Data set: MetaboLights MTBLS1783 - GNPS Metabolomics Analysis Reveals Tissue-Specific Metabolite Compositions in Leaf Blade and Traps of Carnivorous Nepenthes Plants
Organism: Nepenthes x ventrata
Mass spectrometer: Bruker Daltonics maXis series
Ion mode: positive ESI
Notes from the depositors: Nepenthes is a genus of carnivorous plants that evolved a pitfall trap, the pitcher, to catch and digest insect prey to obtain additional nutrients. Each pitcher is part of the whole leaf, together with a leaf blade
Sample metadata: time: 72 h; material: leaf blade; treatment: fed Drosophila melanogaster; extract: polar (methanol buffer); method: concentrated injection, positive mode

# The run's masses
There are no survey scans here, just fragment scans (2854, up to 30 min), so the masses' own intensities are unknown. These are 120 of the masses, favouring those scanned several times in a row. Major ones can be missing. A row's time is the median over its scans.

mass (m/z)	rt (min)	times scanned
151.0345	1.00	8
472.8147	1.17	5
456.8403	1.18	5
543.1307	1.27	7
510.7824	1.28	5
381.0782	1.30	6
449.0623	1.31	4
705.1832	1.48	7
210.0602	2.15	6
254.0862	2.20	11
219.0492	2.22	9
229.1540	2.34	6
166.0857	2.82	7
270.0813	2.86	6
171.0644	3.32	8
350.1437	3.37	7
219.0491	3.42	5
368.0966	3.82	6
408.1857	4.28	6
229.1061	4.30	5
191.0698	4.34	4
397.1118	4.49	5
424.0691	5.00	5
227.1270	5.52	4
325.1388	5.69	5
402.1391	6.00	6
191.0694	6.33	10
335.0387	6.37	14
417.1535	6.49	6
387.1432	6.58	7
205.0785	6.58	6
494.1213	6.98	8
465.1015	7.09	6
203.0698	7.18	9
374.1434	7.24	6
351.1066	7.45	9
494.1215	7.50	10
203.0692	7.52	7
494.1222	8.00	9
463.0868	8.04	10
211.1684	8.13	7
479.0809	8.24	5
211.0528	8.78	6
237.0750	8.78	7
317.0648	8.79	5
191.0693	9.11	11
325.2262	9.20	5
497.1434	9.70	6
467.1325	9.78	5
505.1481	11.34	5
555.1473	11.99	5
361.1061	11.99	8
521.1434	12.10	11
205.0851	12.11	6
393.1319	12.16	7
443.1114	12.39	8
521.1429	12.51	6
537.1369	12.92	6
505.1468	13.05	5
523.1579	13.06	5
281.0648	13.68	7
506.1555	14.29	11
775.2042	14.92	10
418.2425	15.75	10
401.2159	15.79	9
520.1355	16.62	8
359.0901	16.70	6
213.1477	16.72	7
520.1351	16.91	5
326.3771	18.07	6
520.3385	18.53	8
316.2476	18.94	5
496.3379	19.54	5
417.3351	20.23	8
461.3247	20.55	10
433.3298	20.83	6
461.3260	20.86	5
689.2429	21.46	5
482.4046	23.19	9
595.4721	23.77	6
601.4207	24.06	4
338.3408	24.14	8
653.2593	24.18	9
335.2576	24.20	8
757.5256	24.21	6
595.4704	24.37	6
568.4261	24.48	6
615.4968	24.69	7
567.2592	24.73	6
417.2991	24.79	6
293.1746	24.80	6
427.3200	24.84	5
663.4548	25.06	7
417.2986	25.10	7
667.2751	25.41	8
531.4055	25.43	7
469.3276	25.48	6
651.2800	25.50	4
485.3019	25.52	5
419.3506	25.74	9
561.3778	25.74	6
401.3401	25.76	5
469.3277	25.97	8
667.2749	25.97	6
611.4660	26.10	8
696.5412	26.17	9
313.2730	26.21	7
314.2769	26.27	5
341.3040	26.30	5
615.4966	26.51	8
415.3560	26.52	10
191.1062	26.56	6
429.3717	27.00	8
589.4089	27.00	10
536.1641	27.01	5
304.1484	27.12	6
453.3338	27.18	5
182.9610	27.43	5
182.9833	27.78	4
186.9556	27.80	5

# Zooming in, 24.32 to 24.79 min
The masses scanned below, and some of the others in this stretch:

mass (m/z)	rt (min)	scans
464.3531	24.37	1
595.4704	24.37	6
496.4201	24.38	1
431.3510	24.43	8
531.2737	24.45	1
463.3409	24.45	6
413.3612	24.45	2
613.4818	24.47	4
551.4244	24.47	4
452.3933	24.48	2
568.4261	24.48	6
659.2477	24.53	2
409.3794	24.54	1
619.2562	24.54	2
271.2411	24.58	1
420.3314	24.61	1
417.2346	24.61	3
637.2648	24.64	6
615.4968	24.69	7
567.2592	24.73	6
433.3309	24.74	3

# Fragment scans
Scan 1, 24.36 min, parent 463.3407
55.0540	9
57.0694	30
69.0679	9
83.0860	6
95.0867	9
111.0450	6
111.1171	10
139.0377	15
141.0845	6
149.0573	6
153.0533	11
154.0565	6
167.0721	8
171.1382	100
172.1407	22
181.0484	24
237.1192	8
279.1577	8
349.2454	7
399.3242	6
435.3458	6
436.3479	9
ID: Composition C28H47O5+; not identified further. Estimated probability 0.94.
Peaks: 435.3458 C27H47O4+ (CO lost); 399.3242 C27H43O2+ (CH2O2 + H2O lost); 279.1577 C16H23O4+; 181.0484 C9H9O4+; 171.1382 C10H19O2+; 153.0533 C8H9O3+; 139.0377 C7H7O3+; 111.1171 C8H15+; 83.0860 C6H11+; 57.0694 C4H9+; 55.0540 C4H7+

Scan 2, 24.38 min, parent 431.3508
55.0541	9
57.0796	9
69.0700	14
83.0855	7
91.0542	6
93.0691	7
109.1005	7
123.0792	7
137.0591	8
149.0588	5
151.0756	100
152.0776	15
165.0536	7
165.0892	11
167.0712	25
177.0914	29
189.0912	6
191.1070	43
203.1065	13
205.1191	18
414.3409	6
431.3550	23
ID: Composition C28H47O3+; not identified further. Estimated probability 1.00.
Peaks: 431.3550 C28H47O3+ (precursor); 203.1065 C13H15O2+; 191.1070 C12H15O2+; 189.0912 C12H13O2+; 177.0914 C11H13O2+; 165.0536 C9H9O3+; 151.0756 C9H11O2+; 149.0588 C9H9O2+; 137.0591 C8H9O2+; 109.1005 C8H13+; 93.0691 C7H9+; 91.0542 C7H7+; 83.0855 C6H11+; 69.0700 C5H9+; 55.0541 C4H7+

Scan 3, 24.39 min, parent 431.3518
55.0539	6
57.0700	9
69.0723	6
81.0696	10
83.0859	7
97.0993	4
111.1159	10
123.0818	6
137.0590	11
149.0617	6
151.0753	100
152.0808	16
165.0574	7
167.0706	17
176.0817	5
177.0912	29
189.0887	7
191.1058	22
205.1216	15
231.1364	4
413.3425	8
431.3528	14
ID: Composition C28H47O3+; not identified further. Estimated probability 1.00. Class: Prenol lipids.
Peaks: 431.3528 C28H47O3+ (precursor); 413.3425 C28H45O2+ (H2O lost); 231.1364 C15H19O2+; 205.1216 C13H17O2+; 191.1058 C12H15O2+; 177.0912 C11H13O2+; 167.0706 C9H11O3+; 151.0753 C9H11O2+; 137.0590 C8H9O2+; 111.1159 C8H15+; 83.0859 C6H11+; 81.0696 C6H9+; 57.0700 C4H9+; 55.0539 C4H7+

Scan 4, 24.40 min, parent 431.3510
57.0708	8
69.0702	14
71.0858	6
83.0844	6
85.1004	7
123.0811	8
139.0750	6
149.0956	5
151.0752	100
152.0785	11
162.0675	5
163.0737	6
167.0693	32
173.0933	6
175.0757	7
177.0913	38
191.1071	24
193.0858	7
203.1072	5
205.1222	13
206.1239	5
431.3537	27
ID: Composition C28H47O3+; not identified further. Estimated probability 1.00.
Peaks: 431.3537 C28H47O3+ (precursor); 205.1222 C13H17O2+; 203.1072 C13H15O2+; 193.0858 C11H13O3+; 191.1071 C12H15O2+; 177.0913 C11H13O2+; 175.0757 C11H11O2+; 167.0693 C9H11O3+; 151.0752 C9H11O2+; 149.0956 C10H13O+; 139.0750 C8H11O2+; 123.0811 C8H11O+; 85.1004 C6H13+; 83.0844 C6H11+; 71.0858 C5H11+; 69.0702 C5H9+

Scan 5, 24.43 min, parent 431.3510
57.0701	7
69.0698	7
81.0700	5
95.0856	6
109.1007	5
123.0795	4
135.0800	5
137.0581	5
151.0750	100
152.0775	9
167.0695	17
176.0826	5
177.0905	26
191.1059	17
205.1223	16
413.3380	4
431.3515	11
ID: Composition C28H47O3+; not identified further. Estimated probability 1.00.
Peaks: 431.3515 C28H47O3+ (precursor); 205.1223 C13H17O2+; 191.1059 C12H15O2+; 177.0905 C11H13O2+; 167.0695 C9H11O3+; 151.0750 C9H11O2+; 135.0800 C9H11O+; 123.0795 C8H11O+; 109.1007 C8H13+; 95.0856 C7H11+; 81.0700 C6H9+; 69.0698 C5H9+; 57.0701 C4H9+

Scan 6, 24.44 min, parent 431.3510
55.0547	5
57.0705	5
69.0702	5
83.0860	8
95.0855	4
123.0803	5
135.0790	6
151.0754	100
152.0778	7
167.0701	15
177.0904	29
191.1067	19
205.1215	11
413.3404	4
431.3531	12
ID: Composition C28H47O3+; not identified further. Estimated probability 1.00.
Peaks: 431.3531 C28H47O3+ (precursor); 413.3404 C28H45O2+ (H2O lost); 205.1215 C13H17O2+; 191.1067 C12H15O2+; 177.0904 C11H13O2+; 167.0701 C9H11O3+; 151.0754 C9H11O2+; 123.0803 C8H11O+; 95.0855 C7H11+; 83.0860 C6H11+; 69.0702 C5H9+; 57.0705 C4H9+; 55.0547 C4H7+

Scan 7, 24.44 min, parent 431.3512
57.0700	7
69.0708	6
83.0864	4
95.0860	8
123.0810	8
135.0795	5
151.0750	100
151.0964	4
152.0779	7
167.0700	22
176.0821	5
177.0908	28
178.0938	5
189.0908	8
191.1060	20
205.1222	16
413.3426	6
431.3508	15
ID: Composition C28H47O3+; not identified further. Estimated probability 1.00.
Peaks: 431.3508 C28H47O3+ (precursor); 413.3426 C28H45O2+ (H2O lost); 205.1222 C13H17O2+; 191.1060 C12H15O2+; 189.0908 C12H13O2+; 177.0908 C11H13O2+; 167.0700 C9H11O3+; 151.0750 C9H11O2+; 135.0795 C9H11O+; 123.0810 C8H11O+; 95.0860 C7H11+; 57.0700 C4H9+

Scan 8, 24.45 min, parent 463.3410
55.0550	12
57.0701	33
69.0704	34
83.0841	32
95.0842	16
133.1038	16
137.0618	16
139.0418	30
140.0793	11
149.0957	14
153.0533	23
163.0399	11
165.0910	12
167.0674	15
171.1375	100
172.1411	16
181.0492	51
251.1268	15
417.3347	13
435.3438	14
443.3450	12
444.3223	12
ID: Composition C28H47O5+; not identified further. Estimated probability 0.92.
Structure candidates for C28H46O5 [M+H]+, most likely first: COC1=C(OC)C(=O)C(CC=C(C)CCCC(C)CCCC(C)CCCC(C)C)=C(O)C1=O: 0.14; none of these: 0.86
Peaks: 444.3223 C28H44O4+•; 435.3438 C27H47O4+ (CO lost); 417.3347 C27H45O3+ (CH2O2 lost); 251.1268 C14H19O4+; 181.0492 C9H9O4+; 171.1375 C10H19O2+; 165.0910 C10H13O2+; 149.0957 C10H13O+; 69.0704 C5H9+; 57.0701 C4H9+; 55.0550 C4H7+

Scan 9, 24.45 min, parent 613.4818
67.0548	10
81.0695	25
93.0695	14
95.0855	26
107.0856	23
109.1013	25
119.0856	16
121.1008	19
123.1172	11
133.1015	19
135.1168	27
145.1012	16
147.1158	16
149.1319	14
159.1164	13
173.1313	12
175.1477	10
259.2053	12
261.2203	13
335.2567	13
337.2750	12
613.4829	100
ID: Likely formula C39H64O5 ([M+H]+, ion C39H65O5+). Estimated probability 0.96.
Peaks: 613.4829 C39H65O5+ (precursor); 335.2567 C21H35O3+; 261.2203 C18H29O+; 259.2053 C18H27O+; 175.1477 C13H19+; 173.1313 C13H17+; 159.1164 C12H15+; 149.1319 C11H17+; 147.1158 C11H15+; 145.1012 C11H13+; 135.1168 C10H15+; 133.1015 C10H13+; 123.1172 C9H15+; 121.1008 C9H13+; 119.0856 C9H11+; 109.1013 C8H13+; 107.0856 C8H11+; 95.0855 C7H11+; 93.0695 C7H9+; 81.0695 C6H9+; 67.0548 C5H7+

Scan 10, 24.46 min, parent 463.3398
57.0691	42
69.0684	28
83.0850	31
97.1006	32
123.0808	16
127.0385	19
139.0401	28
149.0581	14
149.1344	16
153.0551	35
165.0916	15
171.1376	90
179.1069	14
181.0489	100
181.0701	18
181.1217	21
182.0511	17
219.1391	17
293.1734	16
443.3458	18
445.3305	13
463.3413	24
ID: Composition C28H47O5+; not identified further. Estimated probability 0.98.
Peaks: 463.3413 C28H47O5+ (precursor); 445.3305 C28H45O4+ (H2O lost); 293.1734 C17H25O4+; 181.1217 C11H17O2+; 181.0489 C9H9O4+; 179.1069 C11H15O2+; 171.1376 C10H19O2+; 165.0916 C10H13O2+; 153.0551 C8H9O3+; 127.0385 C6H7O3+; 123.0808 C8H11O+; 97.1006 C7H13+; 83.0850 C6H11+; 57.0691 C4H9+

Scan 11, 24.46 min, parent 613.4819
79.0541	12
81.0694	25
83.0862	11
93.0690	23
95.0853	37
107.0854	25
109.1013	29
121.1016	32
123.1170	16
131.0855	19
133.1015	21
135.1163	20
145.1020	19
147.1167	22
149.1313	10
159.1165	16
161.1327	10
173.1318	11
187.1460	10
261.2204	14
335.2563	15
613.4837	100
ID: Likely formula C39H64O5 ([M+H]+, ion C39H65O5+). Estimated probability 0.94.
Peaks: 613.4837 C39H65O5+ (precursor); 335.2563 C21H35O3+; 261.2204 C18H29O+; 173.1318 C13H17+; 161.1327 C12H17+; 159.1165 C12H15+; 149.1313 C11H17+; 147.1167 C11H15+; 135.1163 C10H15+; 133.1015 C10H13+; 131.0855 C10H11+; 123.1170 C9H15+; 121.1016 C9H13+; 109.1013 C8H13+; 107.0854 C8H11+; 95.0853 C7H11+; 93.0690 C7H9+; 83.0862 C6H11+; 81.0694 C6H9+; 79.0541 C6H7+

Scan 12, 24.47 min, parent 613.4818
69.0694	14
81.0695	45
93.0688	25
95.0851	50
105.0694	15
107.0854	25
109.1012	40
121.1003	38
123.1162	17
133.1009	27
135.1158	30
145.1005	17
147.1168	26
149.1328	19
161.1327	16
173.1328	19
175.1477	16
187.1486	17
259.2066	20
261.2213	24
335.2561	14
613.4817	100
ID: Likely formula C39H64O5 ([M+H]+, ion C39H65O5+). Estimated probability 0.95.
Peaks: 613.4817 C39H65O5+ (precursor); 335.2561 C21H35O3+; 261.2213 C18H29O+; 259.2066 C18H27O+; 187.1486 C14H19+; 175.1477 C13H19+; 173.1328 C13H17+; 161.1327 C12H17+; 149.1328 C11H17+; 147.1168 C11H15+; 145.1005 C11H13+; 135.1158 C10H15+; 133.1009 C10H13+; 123.1162 C9H15+; 121.1003 C9H13+; 109.1012 C8H13+; 107.0854 C8H11+; 105.0694 C8H9+; 95.0851 C7H11+; 93.0688 C7H9+; 81.0695 C6H9+; 69.0694 C5H9+

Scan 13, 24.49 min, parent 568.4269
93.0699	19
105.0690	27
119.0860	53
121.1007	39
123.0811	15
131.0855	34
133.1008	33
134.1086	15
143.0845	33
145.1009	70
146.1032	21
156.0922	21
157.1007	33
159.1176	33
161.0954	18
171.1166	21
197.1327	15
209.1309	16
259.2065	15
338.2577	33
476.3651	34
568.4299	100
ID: Low-mass fragments fit 171.1166 C13H15+, 157.1007 C12H13+, 145.1009 C11H13+, 143.0845 C11H11+, 133.1008 C10H13+, 131.0855 C10H11+, 123.0811 C8H11O+, 121.1007 C9H13+, 119.0860 C9H11+, 105.0690 C8H9+, 93.0699 C7H9+.

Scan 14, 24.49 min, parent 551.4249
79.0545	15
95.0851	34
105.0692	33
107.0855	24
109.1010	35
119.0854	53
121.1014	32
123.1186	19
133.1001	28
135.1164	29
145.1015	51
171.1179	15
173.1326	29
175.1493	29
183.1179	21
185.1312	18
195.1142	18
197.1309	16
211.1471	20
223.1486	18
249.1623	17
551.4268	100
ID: Best ion formula, uncertain: C40H55O+. A better scan would help confirm this. Estimated probability 0.78.
Peaks: 551.4268 C40H55O+ (precursor); 249.1623 C19H21+; 223.1486 C17H19+; 211.1471 C16H19+; 197.1309 C15H17+; 185.1312 C14H17+; 173.1326 C13H17+; 145.1015 C11H13+; 135.1164 C10H15+; 133.1001 C10H13+; 121.1014 C9H13+; 119.0854 C9H11+; 109.1010 C8H13+; 107.0855 C8H11+; 105.0692 C8H9+; 95.0851 C7H11+; 79.0545 C6H7+

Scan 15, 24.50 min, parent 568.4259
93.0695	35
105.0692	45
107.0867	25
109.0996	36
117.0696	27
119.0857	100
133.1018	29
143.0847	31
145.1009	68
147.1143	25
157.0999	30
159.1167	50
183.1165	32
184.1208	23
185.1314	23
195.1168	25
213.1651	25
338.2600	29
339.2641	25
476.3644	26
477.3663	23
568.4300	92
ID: Low-mass fragments fit 159.1167 C12H15+, 157.0999 C12H13+, 145.1009 C11H13+, 143.0847 C11H11+, 133.1018 C10H13+, 119.0857 C9H11+, 117.0696 C9H9+, 105.0692 C8H9+, 93.0695 C7H9+.

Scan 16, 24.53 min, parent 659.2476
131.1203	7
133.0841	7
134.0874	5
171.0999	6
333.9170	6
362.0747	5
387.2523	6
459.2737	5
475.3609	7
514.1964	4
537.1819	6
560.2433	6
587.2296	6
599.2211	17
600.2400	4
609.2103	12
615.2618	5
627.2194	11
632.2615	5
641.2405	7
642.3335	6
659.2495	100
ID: Mass differences fit H2O to 641.2405, CH4O to 627.2194.

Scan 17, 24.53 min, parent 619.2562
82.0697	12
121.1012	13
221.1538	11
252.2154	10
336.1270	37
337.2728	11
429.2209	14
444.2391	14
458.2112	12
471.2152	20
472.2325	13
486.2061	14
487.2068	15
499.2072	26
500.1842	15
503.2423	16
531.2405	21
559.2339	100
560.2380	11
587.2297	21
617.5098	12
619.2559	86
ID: Mass differences fit CH4O to 587.2297, C2H4O2 to 559.2339. Low-mass fragments fit 121.1012 C9H13+.

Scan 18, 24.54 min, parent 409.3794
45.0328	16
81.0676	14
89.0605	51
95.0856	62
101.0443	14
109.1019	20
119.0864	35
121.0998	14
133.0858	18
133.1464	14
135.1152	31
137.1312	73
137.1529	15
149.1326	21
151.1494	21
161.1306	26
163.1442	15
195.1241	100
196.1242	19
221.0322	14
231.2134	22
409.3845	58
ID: Low-mass fragments fit 149.1326 C11H17+, 133.0858 C6H13O3+, 95.0856 C7H11+, 45.0328 C2H5O+. Possible markers: 133.0858 (polyethylene glycol unit).

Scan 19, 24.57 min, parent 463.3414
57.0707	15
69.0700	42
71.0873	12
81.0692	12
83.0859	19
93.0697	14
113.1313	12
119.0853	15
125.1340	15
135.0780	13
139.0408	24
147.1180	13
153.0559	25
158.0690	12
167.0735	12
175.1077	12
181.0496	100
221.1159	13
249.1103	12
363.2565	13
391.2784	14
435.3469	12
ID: Best ion formula, uncertain: C28H47O5+. Estimated probability 0.88.
Peaks: 435.3469 C27H47O4+ (CO lost); 249.1103 C14H17O4+; 221.1159 C13H17O3+; 181.0496 C9H9O4+; 119.0853 C9H11+; 113.1313 C8H17+; 93.0697 C7H9+; 83.0859 C6H11+; 81.0692 C6H9+; 69.0700 C5H9+; 57.0707 C4H9+

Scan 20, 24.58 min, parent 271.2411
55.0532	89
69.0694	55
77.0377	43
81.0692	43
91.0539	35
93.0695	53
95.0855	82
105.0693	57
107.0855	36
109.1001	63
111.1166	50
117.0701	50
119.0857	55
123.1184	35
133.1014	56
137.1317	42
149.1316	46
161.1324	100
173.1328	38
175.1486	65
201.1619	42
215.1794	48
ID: Composition C20H31+; not identified further. Estimated probability 1.00.
Peaks: 215.1794 C16H23+ (C4H8 lost); 175.1486 C13H19+ (C7H12 lost); 173.1328 C13H17+ (C7H14 lost); 161.1324 C12H17+; 149.1316 C11H17+; 137.1317 C10H17+; 133.1014 C10H13+; 119.0857 C9H11+; 117.0701 C9H9+; 111.1166 C8H15+; 109.1001 C8H13+; 107.0855 C8H11+; 105.0693 C8H9+; 95.0855 C7H11+; 93.0695 C7H9+; 91.0539 C7H7+; 81.0692 C6H9+; 77.0377 C6H5+; 69.0694 C5H9+; 55.0532 C4H7+

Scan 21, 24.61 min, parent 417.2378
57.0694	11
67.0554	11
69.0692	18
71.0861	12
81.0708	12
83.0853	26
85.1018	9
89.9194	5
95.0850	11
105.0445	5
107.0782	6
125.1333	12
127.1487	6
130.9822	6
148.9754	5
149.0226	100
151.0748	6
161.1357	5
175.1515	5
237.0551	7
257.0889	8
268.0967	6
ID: Likely formula C23H32N2O5 ([M+H]+, ion C23H33N2O5+). A better scan would help confirm this. Estimated probability 0.71.
Peaks: 151.0748 C9H11O2+; 149.0226 C8H5O3+; 127.1487 C9H19+; 105.0445 C6H5N2+; 95.0850 C7H11+; 85.1018 C6H13+; 83.0853 C6H11+; 71.0861 C5H11+; 69.0692 C5H9+; 57.0694 C4H9+

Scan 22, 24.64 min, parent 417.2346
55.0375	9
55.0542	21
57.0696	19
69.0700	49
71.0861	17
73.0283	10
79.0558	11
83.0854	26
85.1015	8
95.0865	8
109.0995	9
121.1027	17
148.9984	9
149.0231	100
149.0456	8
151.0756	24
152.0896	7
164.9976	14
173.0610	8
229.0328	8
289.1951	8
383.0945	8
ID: Best ion formula, uncertain: C23H33N2O5+. A better scan would help confirm this. Estimated probability 0.57.
Peaks: 289.1951 C22H25+; 151.0756 C9H11O2+; 149.0231 C8H5O3+; 85.1015 C6H13+; 83.0854 C6H11+; 73.0283 C3H5O2+; 71.0861 C5H11+; 69.0700 C5H9+; 57.0696 C4H9+; 55.0542 C4H7+

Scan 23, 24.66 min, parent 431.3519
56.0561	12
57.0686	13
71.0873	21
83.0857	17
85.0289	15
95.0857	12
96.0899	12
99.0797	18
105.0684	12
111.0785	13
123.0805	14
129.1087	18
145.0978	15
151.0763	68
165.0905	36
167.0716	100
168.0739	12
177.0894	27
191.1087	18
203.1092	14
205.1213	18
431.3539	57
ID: Composition C28H47O3+; not identified further. A better scan would help confirm this.

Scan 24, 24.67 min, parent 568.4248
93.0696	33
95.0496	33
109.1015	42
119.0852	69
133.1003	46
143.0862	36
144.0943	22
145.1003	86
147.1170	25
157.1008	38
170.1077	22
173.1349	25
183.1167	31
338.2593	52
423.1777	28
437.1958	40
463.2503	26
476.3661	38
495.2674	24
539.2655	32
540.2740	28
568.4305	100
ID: Low-mass fragments fit 157.1008 C12H13+, 147.1170 C11H15+, 145.1003 C11H13+, 133.1003 C10H13+, 119.0852 C9H11+, 109.1015 C8H13+, 95.0496 C6H7O+, 93.0696 C7H9+.

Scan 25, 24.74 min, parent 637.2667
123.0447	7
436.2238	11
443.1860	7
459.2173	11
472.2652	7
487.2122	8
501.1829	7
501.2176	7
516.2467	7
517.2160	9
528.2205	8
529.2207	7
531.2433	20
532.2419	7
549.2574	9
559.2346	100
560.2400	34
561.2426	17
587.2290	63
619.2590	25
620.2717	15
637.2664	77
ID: Best ion formula, uncertain: C33H41N4O7S+. Estimated probability 0.74.
Peaks: 637.2664 C33H41N4O7S+ (precursor); 619.2590 C33H39N4O6S+ (H2O lost); 587.2290 C32H35N4O5S+; 559.2346 C31H35N4O4S+ (C2H6O3 lost); 549.2574 C31H37N2O7+ (C2H4N2S lost); 532.2419 C30H34N3O6+; 531.2433 C30H35N4O3S+; 528.2205 C32H34NO4S+; 517.2160 C30H33N2O4S+; 516.2467 C30H34N3O5+; 501.1829 C29H29N2O4S+; 472.2652 C31H38NOS+; 123.0447 C7H7O2+

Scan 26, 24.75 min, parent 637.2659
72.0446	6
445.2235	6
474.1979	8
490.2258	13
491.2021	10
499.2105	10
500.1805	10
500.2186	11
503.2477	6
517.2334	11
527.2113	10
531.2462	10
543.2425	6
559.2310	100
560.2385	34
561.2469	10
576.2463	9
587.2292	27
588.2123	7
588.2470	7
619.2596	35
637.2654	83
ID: Best ion formula, uncertain: C33H41N4O7S+. A better scan would help confirm this. Estimated probability 0.72.
Peaks: 637.2654 C33H41N4O7S+ (precursor); 619.2596 C33H39N4O6S+ (H2O lost); 588.2123 C32H34N3O6S+; 587.2292 C32H35N4O5S+; 531.2462 C31H35N2O6+; 500.1805 C28H26N3O6+; 490.2258 C26H36NO6S+; 474.1979 C31H28N3S+; 72.0446 C3H6NO+

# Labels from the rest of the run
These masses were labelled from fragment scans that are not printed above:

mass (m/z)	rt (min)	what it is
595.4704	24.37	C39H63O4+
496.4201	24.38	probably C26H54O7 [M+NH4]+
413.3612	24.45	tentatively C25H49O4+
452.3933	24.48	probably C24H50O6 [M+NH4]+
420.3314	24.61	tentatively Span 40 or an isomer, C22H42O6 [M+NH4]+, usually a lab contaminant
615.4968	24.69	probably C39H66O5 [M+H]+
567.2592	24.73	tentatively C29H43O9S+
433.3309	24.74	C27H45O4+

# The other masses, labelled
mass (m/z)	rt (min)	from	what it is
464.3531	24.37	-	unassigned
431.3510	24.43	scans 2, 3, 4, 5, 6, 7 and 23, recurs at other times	C28H47O3+ (perhaps background, or a peak's tail)
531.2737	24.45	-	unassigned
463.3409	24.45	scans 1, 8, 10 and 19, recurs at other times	C28H47O5+ (perhaps background, or a peak's tail)
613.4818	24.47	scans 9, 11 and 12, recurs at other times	probably C39H64O5 [M+H]+ (perhaps background, or a peak's tail)
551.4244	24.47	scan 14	tentatively C40H55O+
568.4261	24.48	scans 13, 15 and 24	unassigned
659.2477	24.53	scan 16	unassigned
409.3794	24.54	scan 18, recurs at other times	unassigned (perhaps background, or a peak's tail)
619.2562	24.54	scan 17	unassigned
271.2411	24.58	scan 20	C20H31+
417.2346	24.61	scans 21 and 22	probably C23H32N2O5 [M+H]+
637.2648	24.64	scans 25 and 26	tentatively C33H41N4O7S+